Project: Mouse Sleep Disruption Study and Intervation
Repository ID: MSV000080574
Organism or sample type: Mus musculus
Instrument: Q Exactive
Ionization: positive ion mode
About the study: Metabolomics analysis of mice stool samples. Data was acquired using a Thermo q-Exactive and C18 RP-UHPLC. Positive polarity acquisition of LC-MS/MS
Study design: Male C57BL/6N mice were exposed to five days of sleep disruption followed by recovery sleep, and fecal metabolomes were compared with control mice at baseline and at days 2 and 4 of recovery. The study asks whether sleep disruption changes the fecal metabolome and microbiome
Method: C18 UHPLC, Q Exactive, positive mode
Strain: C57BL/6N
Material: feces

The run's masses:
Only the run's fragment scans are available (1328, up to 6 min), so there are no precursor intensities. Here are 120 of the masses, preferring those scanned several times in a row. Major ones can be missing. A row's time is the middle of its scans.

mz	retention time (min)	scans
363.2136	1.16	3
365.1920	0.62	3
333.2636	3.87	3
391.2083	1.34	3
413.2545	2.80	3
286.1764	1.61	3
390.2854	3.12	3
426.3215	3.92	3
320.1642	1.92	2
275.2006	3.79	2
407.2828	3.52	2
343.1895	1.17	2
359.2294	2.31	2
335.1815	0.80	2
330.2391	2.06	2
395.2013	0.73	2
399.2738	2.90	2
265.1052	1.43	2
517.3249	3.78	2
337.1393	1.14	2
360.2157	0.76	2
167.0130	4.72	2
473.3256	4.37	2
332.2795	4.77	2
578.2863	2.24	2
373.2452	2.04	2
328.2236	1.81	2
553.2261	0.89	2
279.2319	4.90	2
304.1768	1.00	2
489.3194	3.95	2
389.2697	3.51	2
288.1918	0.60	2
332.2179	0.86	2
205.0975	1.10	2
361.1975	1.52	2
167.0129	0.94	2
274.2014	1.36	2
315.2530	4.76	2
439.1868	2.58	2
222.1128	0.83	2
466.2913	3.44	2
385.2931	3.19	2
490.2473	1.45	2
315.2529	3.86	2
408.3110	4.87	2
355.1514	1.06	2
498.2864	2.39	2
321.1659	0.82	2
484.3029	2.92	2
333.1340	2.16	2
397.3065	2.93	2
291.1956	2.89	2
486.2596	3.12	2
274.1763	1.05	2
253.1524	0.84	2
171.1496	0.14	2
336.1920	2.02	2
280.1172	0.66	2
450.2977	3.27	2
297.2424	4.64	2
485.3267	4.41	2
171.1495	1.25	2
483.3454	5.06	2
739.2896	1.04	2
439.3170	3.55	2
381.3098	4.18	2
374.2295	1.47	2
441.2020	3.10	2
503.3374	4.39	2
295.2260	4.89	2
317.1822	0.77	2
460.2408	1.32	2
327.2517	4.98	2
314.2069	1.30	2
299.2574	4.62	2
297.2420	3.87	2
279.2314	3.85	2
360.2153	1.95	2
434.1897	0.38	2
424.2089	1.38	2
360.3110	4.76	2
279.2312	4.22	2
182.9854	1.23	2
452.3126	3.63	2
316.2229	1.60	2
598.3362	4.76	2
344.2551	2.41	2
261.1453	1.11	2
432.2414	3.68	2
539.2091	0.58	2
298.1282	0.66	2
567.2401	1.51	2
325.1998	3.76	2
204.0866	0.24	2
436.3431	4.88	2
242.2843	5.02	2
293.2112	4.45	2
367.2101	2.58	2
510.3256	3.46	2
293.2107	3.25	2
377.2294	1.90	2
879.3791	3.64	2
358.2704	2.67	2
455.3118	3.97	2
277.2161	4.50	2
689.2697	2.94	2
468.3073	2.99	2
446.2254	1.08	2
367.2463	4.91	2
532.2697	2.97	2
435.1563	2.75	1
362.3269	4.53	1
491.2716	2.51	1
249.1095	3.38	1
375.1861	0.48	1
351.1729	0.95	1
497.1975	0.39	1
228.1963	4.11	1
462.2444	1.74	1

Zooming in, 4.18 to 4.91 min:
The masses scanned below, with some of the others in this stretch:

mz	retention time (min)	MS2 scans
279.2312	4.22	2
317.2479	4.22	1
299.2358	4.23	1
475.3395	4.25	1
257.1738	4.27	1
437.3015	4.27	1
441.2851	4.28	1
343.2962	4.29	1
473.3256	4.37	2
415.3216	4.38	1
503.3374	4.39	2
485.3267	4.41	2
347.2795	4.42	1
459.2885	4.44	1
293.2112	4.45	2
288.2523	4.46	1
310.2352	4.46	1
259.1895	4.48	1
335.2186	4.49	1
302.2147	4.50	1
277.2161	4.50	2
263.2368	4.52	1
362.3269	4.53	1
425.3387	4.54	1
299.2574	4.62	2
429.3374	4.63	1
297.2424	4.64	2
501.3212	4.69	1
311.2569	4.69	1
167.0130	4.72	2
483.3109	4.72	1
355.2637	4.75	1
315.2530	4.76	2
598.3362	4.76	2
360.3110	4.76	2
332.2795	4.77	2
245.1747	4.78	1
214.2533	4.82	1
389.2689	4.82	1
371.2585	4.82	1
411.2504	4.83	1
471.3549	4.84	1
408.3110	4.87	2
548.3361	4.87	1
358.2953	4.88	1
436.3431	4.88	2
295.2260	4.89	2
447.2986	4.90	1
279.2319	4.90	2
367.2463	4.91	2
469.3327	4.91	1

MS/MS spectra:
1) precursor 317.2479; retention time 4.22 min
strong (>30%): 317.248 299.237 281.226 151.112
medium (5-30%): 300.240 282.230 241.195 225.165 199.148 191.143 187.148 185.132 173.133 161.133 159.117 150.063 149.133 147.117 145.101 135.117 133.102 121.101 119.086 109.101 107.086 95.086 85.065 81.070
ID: Tentative: pregnenolone (C21H32O2, [M+H]+), CC(=O)C1CCC2C3CC=C4CC(O)CCC4(C)C3CCC12C, or a close isomer. Class: Lipids and lipid-like molecules / Steroids and steroid derivatives.
Peak formulas, by exact mass: 317.248 = precursor; 299.237 = C21H31O+ (loss of H2O); 281.226 = C21H29+ (loss of 2 H2O); 241.195 = C18H25+ (loss of C3H8O2); 199.148 = C15H19+; 187.148 = C14H19+; 185.132 = C14H17+; 173.133 = C13H17+; 161.133 = C12H17+; 159.117 = C12H15+; 151.112 = C10H15O+; 149.133 = C11H17+; 147.117 = C11H15+; 145.101 = C11H13+; 135.117 = C10H15+; 133.102 = C10H13+; 121.101 = C9H13+; 119.086 = C9H11+; 109.101 = C8H13+; 107.086 = C8H11+; 95.086 = C7H11+; 85.065 = C5H9O+; 81.070 = C6H9+

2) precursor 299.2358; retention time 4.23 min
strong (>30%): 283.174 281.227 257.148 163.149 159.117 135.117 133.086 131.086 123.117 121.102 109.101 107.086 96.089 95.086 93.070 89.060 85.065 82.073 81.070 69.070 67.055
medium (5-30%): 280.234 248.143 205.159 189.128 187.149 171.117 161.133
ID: Comes out with scan 1, and the two masses fit one molecule, C21H32O2, as [M+H]+ there and [M+H-H2O]+ here. Without that clue: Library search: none. Formula: undetermined. Precursor loses H2O to 281.227. Low-mass fragments fit 171.117 C13H15+, 163.149 C12H19+, 161.133 C12H17+, 159.117 C12H15+, 135.117 C10H15+, 131.086 C10H11+, 123.117 C9H15+, 121.102 C9H13+, 109.101 C8H13+, 107.086 C8H11+, 95.086 C7H11+, 93.070 C7H9+, 89.060 C4H9O2+, 85.065 C5H9O+, 81.070 C6H9+, 69.070 C5H9+, 67.055 C5H7+. Commonly read as 89.060 (polyethylene glycol unit), though other structures fit.

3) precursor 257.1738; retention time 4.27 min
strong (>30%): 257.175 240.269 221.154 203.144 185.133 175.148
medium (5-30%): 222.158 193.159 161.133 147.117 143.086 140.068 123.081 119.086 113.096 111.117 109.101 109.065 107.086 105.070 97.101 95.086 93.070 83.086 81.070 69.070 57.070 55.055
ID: Ion formula C14H25O4+; adduct and structure open. (p = 1.00). Class: Fatty Acyls.
Peak formulas, by exact mass: 257.175 = precursor; 221.154 = C14H21O2+ (loss of 2 H2O); 203.144 = C14H19O+ (loss of 3 H2O); 193.159 = C13H21O+ (loss of CH2O2 + H2O); 185.133 = C14H17+; 175.148 = C13H19+; 161.133 = C12H17+; 147.117 = C11H15+; 143.086 = C11H11+; 123.081 = C8H11O+; 119.086 = C9H11+; 113.096 = C7H13O+; 111.117 = C8H15+; 109.101 = C8H13+; 109.065 = C7H9O+; 107.086 = C8H11+; 105.070 = C8H9+; 97.101 = C7H13+; 95.086 = C7H11+; 93.070 = C7H9+; 83.086 = C6H11+; 81.070 = C6H9+; 69.070 = C5H9+; 57.070 = C4H9+; 55.055 = C4H7+

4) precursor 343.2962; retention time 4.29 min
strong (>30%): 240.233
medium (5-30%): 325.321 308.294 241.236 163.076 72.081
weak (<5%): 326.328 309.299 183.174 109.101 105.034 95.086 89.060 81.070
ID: Formula C19H39N2O3, ion [M]+. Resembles Lauramidopropyl betaine (CCCCCCCCCCCC(=O)NCCC[N+](C)(C)CC(=O)O) but not peak for peak; possibly an isomer. The spectrum does not place double bonds or branches. Class: Carboxylic acids and derivatives.
Peak formulas, by exact mass: 240.233 = C15H30NO+; 109.101 = C8H13+; 95.086 = C7H11+

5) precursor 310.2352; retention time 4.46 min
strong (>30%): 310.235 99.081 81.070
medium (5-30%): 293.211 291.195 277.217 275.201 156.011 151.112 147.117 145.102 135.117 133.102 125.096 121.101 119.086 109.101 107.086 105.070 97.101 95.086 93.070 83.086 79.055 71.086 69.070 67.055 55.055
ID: C16H33NNaO3+; most likely C16H33NO3 as [M+Na]+. No structure assigned. This ion alone may not settle the call. (p = 0.92).
Peak formulas, by exact mass: 310.235 = precursor; 293.211 = C16H30NaO3+ (loss of NH3); 151.112 = C10H15O+; 147.117 = C11H15+; 145.102 = C11H13+; 135.117 = C10H15+; 133.102 = C10H13+; 125.096 = C8H13O+; 121.101 = C9H13+; 119.086 = C9H11+; 109.101 = C8H13+; 107.086 = C8H11+; 105.070 = C8H9+; 99.081 = C6H11O+; 97.101 = C7H13+; 95.086 = C7H11+; 93.070 = C7H9+; 83.086 = C6H11+; 81.070 = C6H9+; 79.055 = C6H7+; 71.086 = C5H11+; 69.070 = C5H9+; 67.055 = C5H7+; 55.055 = C4H7+

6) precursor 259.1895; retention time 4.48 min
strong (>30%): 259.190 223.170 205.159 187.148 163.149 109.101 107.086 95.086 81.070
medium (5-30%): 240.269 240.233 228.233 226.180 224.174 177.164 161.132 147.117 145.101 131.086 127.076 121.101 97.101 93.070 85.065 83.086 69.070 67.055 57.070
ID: C14H27O4+; most likely C14H26O4 as [M+H]+. No structure assigned. (p = 0.83).
Peak formulas, by exact mass: 259.190 = precursor; 223.170 = C14H23O2+ (loss of 2 H2O); 205.159 = C14H21O+ (loss of 3 H2O); 187.148 = C14H19+; 177.164 = C13H21+; 163.149 = C12H19+; 161.132 = C12H17+; 147.117 = C11H15+; 145.101 = C11H13+; 131.086 = C10H11+; 127.076 = C7H11O2+; 121.101 = C9H13+; 109.101 = C8H13+; 107.086 = C8H11+; 97.101 = C7H13+; 95.086 = C7H11+; 93.070 = C7H9+; 85.065 = C5H9O+; 83.086 = C6H11+; 81.070 = C6H9+; 69.070 = C5H9+; 67.055 = C5H7+; 57.070 = C4H9+

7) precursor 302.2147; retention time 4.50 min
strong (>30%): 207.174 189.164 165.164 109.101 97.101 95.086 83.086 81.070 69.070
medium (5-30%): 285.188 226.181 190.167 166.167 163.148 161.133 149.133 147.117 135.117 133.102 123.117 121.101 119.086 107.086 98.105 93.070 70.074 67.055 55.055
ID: Best ion formula, uncertain: C16H32NO2S+. (p = 0.81).
Peak formulas, by exact mass: 285.188 = C16H29O2S+ (loss of NH3); 226.181 = C13H24NO2+ (loss of C3H8S); 207.174 = C14H23O+; 189.164 = C14H21+; 165.164 = C12H21+; 163.148 = C12H19+; 161.133 = C12H17+; 149.133 = C11H17+; 147.117 = C11H15+; 135.117 = C10H15+; 133.102 = C10H13+; 123.117 = C9H15+; 121.101 = C9H13+; 119.086 = C9H11+; 109.101 = C8H13+; 107.086 = C8H11+; 97.101 = C7H13+; 95.086 = C7H11+; 93.070 = C7H9+; 83.086 = C6H11+; 81.070 = C6H9+; 69.070 = C5H9+; 67.055 = C5H7+; 55.055 = C4H7+

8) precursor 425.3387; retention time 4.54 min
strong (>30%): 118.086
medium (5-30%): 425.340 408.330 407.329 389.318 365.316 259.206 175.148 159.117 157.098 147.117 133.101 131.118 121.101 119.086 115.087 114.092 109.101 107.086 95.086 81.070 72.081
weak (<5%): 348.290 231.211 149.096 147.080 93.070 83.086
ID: C24H45N2O4+ fits the precursor's mass; [M+H]+ of C24H44N2O4. Structure not assigned.
Peak formulas, by exact mass: 425.340 = precursor; 407.329 = C24H43N2O3+ (loss of H2O); 389.318 = C24H41N2O2+ (loss of 2 H2O); 365.316 = C22H41N2O2+ (loss of C2H4O2); 348.290 = C22H38NO2+ (loss of C2H7NO2); 231.211 = C17H27+; 175.148 = C13H19+; 159.117 = C12H15+; 157.098 = C7H13N2O2+; 147.117 = C11H15+; 133.101 = C10H13+; 131.118 = C6H15N2O+; 121.101 = C9H13+; 119.086 = C9H11+; 118.086 = C5H12NO2+; 115.087 = C5H11N2O+; 114.092 = C6H12NO+; 109.101 = C8H13+; 107.086 = C8H11+; 95.086 = C7H11+; 93.070 = C7H9+; 83.086 = C6H11+; 81.070 = C6H9+; 72.081 = C4H10N+

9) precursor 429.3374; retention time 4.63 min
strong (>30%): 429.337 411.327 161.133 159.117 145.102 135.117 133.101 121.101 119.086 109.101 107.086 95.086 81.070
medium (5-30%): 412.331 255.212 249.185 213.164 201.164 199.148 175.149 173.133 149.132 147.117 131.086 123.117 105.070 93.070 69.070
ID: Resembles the [M+H-H2O]+ spectrum of 7alpha-Hydroxycholesterol (CC(C)CCCC(C)C1CCC2C3C(O)C=C4CC(O)CCC4(C)C3CCC12C, m/z 385.3465); the precursor differs by +CO2. Ion formula C28H45O3+. Likely change: a carboxyl group added.
Peak formulas, by exact mass: 429.337 = precursor; 411.327 = C28H43O2+ (loss of H2O); 255.212 = C19H27+; 249.185 = C16H25O2+; 213.164 = C16H21+; 201.164 = C15H21+; 199.148 = C15H19+; 175.149 = C13H19+; 173.133 = C13H17+; 161.133 = C12H17+; 159.117 = C12H15+; 149.132 = C11H17+; 147.117 = C11H15+; 145.102 = C11H13+; 135.117 = C10H15+; 133.101 = C10H13+; 131.086 = C10H11+; 123.117 = C9H15+; 121.101 = C9H13+; 119.086 = C9H11+; 109.101 = C8H13+; 107.086 = C8H11+; 105.070 = C8H9+; 95.086 = C7H11+; 93.070 = C7H9+; 81.070 = C6H9+; 69.070 = C5H9+

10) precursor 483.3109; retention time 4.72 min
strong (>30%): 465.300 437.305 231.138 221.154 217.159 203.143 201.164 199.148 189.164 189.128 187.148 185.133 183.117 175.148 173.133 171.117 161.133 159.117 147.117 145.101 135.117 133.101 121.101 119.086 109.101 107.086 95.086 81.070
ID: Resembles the [M+H-H2O]+ spectrum of Arjungenin (CC1(C)CCC2(C(=O)O)CCC3(C)C(=CCC4C5(C)CC(O)C(O)C(C)(CO)C5CCC43C)C2C1O, m/z 487.3418); the precursor differs by -H4. That gives C30H43O5+. The scaffold is a hypothesis.
Peak formulas, by exact mass: 465.300 = C30H41O4+ (loss of H2O); 437.305 = C29H41O3+ (loss of CH2O2); 231.138 = C15H19O2+; 221.154 = C14H21O2+; 217.159 = C15H21O+; 201.164 = C15H21+; 199.148 = C15H19+; 189.164 = C14H21+; 189.128 = C13H17O+; 187.148 = C14H19+; 185.133 = C14H17+; 183.117 = C14H15+; 175.148 = C13H19+; 173.133 = C13H17+; 171.117 = C13H15+; 161.133 = C12H17+; 159.117 = C12H15+; 147.117 = C11H15+; 145.101 = C11H13+; 135.117 = C10H15+; 133.101 = C10H13+; 121.101 = C9H13+; 119.086 = C9H11+; 109.101 = C8H13+; 95.086 = C7H11+

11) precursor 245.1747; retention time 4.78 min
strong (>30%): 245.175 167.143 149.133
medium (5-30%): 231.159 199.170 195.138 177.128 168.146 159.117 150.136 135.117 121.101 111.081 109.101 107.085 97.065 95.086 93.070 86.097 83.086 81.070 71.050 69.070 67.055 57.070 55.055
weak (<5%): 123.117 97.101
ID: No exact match. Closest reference: Dodecanedioic acid, O=C(O)CCCCCCCCCCC(=O)O ([M+H]+ 231.1591), shifted by +14.0157 (+CH2). That gives C13H24O4 ([M+H]+). Most simply one more CH2 (methylated form or homolog), position undetermined.
Peak formulas, by exact mass: 245.175 = precursor; 231.159 = C12H23O4+ (loss of CH2); 199.170 = C12H23O2+ (loss of CH2O2); 195.138 = C12H19O2+; 177.128 = C12H17O+; 167.143 = C11H19O+ (loss of C2H6O3); 159.117 = C12H15+; 149.133 = C11H17+; 135.117 = C10H15+; 123.117 = C9H15+; 121.101 = C9H13+; 111.081 = C7H11O+; 109.101 = C8H13+; 107.085 = C8H11+; 97.101 = C7H13+; 97.065 = C6H9O+; 95.086 = C7H11+; 93.070 = C7H9+; 83.086 = C6H11+; 81.070 = C6H9+; 71.050 = C4H7O+; 69.070 = C5H9+; 67.055 = C5H7+; 57.070 = C4H9+; 55.055 = C4H7+

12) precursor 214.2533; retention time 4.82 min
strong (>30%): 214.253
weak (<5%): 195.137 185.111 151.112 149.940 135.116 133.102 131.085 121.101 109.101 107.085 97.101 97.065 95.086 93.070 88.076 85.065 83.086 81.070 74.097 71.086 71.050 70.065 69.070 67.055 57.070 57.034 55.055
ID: C14H32N+; most likely C14H31N as [M+H]+. No structure assigned.

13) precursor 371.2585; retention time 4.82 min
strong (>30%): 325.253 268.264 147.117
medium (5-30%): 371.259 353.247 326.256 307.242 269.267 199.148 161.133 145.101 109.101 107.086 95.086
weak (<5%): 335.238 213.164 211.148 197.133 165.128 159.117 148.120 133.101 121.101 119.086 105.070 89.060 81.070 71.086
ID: Ion formula C24H35O3+; adduct and structure open. Some main peaks are unassigned, so the spectrum may be mixed.

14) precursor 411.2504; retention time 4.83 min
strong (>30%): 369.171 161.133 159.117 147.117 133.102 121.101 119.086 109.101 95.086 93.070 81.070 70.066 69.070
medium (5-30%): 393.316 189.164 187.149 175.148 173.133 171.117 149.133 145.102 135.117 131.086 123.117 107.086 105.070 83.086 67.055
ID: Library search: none. Ranked ion formulas (unconfirmed): C21H35N2O6+, score 0.10. Low-mass fragments fit 173.133 C13H17+, 171.117 C13H15+, 161.133 C12H17+, 159.117 C12H15+, 149.133 C11H17+, 147.117 C11H15+, 145.102 C11H13+, 135.117 C10H15+, 133.102 C10H13+, 131.086 C10H11+, 123.117 C9H15+, 121.101 C9H13+, 119.086 C9H11+, 109.101 C8H13+, 107.086 C8H11+, 105.070 C8H9+, 95.086 C7H11+, 93.070 C7H9+, 83.086 C6H11+, 81.070 C6H9+, 70.066 C4H8N+, 69.070 C5H9+, 67.055 C5H7+. Commonly read as 70.066 (proline immonium), though other structures fit.

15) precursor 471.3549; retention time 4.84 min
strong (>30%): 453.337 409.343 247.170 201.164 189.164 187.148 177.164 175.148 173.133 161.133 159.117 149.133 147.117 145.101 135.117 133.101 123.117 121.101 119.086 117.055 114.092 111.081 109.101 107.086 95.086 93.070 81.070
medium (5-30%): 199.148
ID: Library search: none. Ranked ion formulas (unconfirmed): C24H47N4O5+, score 0.15. Low-mass fragments fit 173.133 C13H17+, 161.133 C12H17+, 159.117 C12H15+, 149.133 C11H17+, 147.117 C11H15+, 145.101 C11H13+, 135.117 C10H15+, 133.101 C10H13+, 123.117 C9H15+, 121.101 C9H13+, 119.086 C9H11+, 117.055 C5H9O3+, 109.101 C8H13+, 107.086 C8H11+, 95.086 C7H11+, 93.070 C7H9+, 81.070 C6H9+.

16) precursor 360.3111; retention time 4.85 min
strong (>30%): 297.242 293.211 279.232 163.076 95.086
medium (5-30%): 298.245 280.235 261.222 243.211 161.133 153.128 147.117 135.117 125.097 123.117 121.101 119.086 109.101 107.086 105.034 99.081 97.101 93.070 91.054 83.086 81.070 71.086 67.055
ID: C20H42NO4+; most likely C20H38O4 as [M+NH4]+. No structure assigned. (p = 0.77).
Peak formulas, by exact mass: 297.242 = C18H33O3+; 279.232 = C18H31O2+; 261.222 = C18H29O+; 243.211 = C18H27+; 161.133 = C12H17+; 153.128 = C10H17O+; 147.117 = C11H15+; 135.117 = C10H15+; 125.097 = C8H13O+; 123.117 = C9H15+; 121.101 = C9H13+; 119.086 = C9H11+; 109.101 = C8H13+; 107.086 = C8H11+; 105.034 = C7H5O+; 99.081 = C6H11O+; 97.101 = C7H13+; 95.086 = C7H11+; 93.070 = C7H9+; 91.054 = C7H7+; 83.086 = C6H11+; 81.070 = C6H9+; 71.086 = C5H11+; 67.055 = C5H7+

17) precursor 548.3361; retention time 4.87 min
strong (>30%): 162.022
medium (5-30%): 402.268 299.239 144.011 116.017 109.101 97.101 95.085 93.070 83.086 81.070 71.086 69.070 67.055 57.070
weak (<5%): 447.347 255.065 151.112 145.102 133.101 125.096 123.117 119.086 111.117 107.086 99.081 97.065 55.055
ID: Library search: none. Formula: undetermined. Low-mass fragments fit 109.101 C8H13+, 97.101 C7H13+, 95.085 C7H11+, 93.070 C7H9+, 83.086 C6H11+, 81.070 C6H9+, 71.086 C5H11+, 69.070 C5H9+, 67.055 C5H7+, 57.070 C4H9+.

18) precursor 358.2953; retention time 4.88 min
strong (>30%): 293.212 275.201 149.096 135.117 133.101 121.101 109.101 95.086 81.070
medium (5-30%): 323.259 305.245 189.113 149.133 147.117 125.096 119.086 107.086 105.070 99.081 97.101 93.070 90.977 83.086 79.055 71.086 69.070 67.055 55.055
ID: Best ion formula, uncertain: C20H40NO4+. (p = 0.50).
Peak formulas, by exact mass: 323.259 = C20H35O3+ (loss of H2O + NH3); 189.113 = C9H17O4+; 149.133 = C11H17+; 149.096 = C10H13O+; 147.117 = C11H15+; 135.117 = C10H15+; 133.101 = C10H13+; 125.096 = C8H13O+; 121.101 = C9H13+; 119.086 = C9H11+; 109.101 = C8H13+; 107.086 = C8H11+; 105.070 = C8H9+; 99.081 = C6H11O+; 97.101 = C7H13+; 95.086 = C7H11+; 93.070 = C7H9+; 83.086 = C6H11+; 81.070 = C6H9+; 79.055 = C6H7+; 71.086 = C5H11+; 69.070 = C5H9+; 67.055 = C5H7+; 55.055 = C4H7+

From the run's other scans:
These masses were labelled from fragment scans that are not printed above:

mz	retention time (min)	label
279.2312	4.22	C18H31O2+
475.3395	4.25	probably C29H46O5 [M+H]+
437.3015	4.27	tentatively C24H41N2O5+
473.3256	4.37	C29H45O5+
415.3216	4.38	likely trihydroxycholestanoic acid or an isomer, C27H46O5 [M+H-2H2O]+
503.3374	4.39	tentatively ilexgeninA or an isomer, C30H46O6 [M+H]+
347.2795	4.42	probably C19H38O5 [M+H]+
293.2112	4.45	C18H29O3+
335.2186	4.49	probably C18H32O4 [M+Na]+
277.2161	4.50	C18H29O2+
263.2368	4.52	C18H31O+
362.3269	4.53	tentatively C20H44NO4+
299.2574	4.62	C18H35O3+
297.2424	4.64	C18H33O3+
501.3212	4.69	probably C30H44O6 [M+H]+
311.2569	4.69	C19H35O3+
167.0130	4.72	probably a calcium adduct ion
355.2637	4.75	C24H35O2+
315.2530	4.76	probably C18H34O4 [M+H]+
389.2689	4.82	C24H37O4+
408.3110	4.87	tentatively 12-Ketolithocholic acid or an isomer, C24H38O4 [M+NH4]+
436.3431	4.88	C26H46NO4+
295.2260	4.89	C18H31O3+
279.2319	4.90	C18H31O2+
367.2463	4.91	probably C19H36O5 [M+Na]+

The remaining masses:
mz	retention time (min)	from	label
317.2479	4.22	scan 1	tentatively pregnenolone or an isomer, C21H32O2 [M+H]+
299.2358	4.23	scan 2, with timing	probably [M+H-H2O]+ of the molecule that gives 317.2479 (tentatively pregnenolone or an isomer)
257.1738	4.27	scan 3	C14H25O4+
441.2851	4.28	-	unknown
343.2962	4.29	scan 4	tentatively Lauramidopropyl betaine or an isomer, C19H39N2O3 [M]+, usually a lab contaminant
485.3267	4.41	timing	probably [M+H-H2O]+ of the molecule that gives 503.3374 (tentatively ilexgeninA or an isomer)
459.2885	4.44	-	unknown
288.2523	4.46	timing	probably [M+H]+ of the molecule that gives 310.2352 (C16H33NO3)
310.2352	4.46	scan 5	probably C16H33NO3 [M+Na]+
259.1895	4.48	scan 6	probably C14H26O4 [M+H]+
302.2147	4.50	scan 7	tentatively C16H32NO2S+
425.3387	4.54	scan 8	probably C24H44N2O4 [M+H]+
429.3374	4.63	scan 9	C28H45O3+
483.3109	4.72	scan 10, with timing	probably [M+H-H2O]+ of the molecule that gives 501.3212 (C30H44O6)
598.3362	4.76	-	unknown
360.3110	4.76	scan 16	probably C20H38O4 [M+NH4]+
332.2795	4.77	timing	probably [M+NH4]+ of the molecule that gives 315.2530 (C18H34O4)
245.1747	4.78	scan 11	probably C13H24O4 [M+H]+
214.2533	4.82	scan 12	probably C14H31N [M+H]+
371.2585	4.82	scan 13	probably C24H35O3+ (the spectrum may be mixed)
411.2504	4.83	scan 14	unknown
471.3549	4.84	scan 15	unknown
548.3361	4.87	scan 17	unknown
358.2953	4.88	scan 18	tentatively C20H40NO4+
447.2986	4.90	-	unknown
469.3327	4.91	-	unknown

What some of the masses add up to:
- At 4.22 min, 2 masses probably come from one molecule, tentatively pregnenolone or an isomer (C21H32O2): 317.2479 [M+H]+ and 299.2358 [M+H-H2O]+.
- At 4.39 min, 2 masses probably come from one molecule, tentatively ilexgeninA or an isomer (C30H46O6): 503.3374 [M+H]+ and 485.3267 [M+H-H2O]+.
- At 4.46 min, 2 masses probably come from one molecule, C16H33NO3: 310.2352 [M+Na]+ and 288.2523 [M+H]+.
- At 4.69 min, 2 masses probably come from one molecule, C30H44O6: 501.3212 [M+H]+ and 483.3109 [M+H-H2O]+.
- At 4.76 min, 2 masses probably come from one molecule, C18H34O4: 315.2530 [M+H]+ and 332.2795 [M+NH4]+.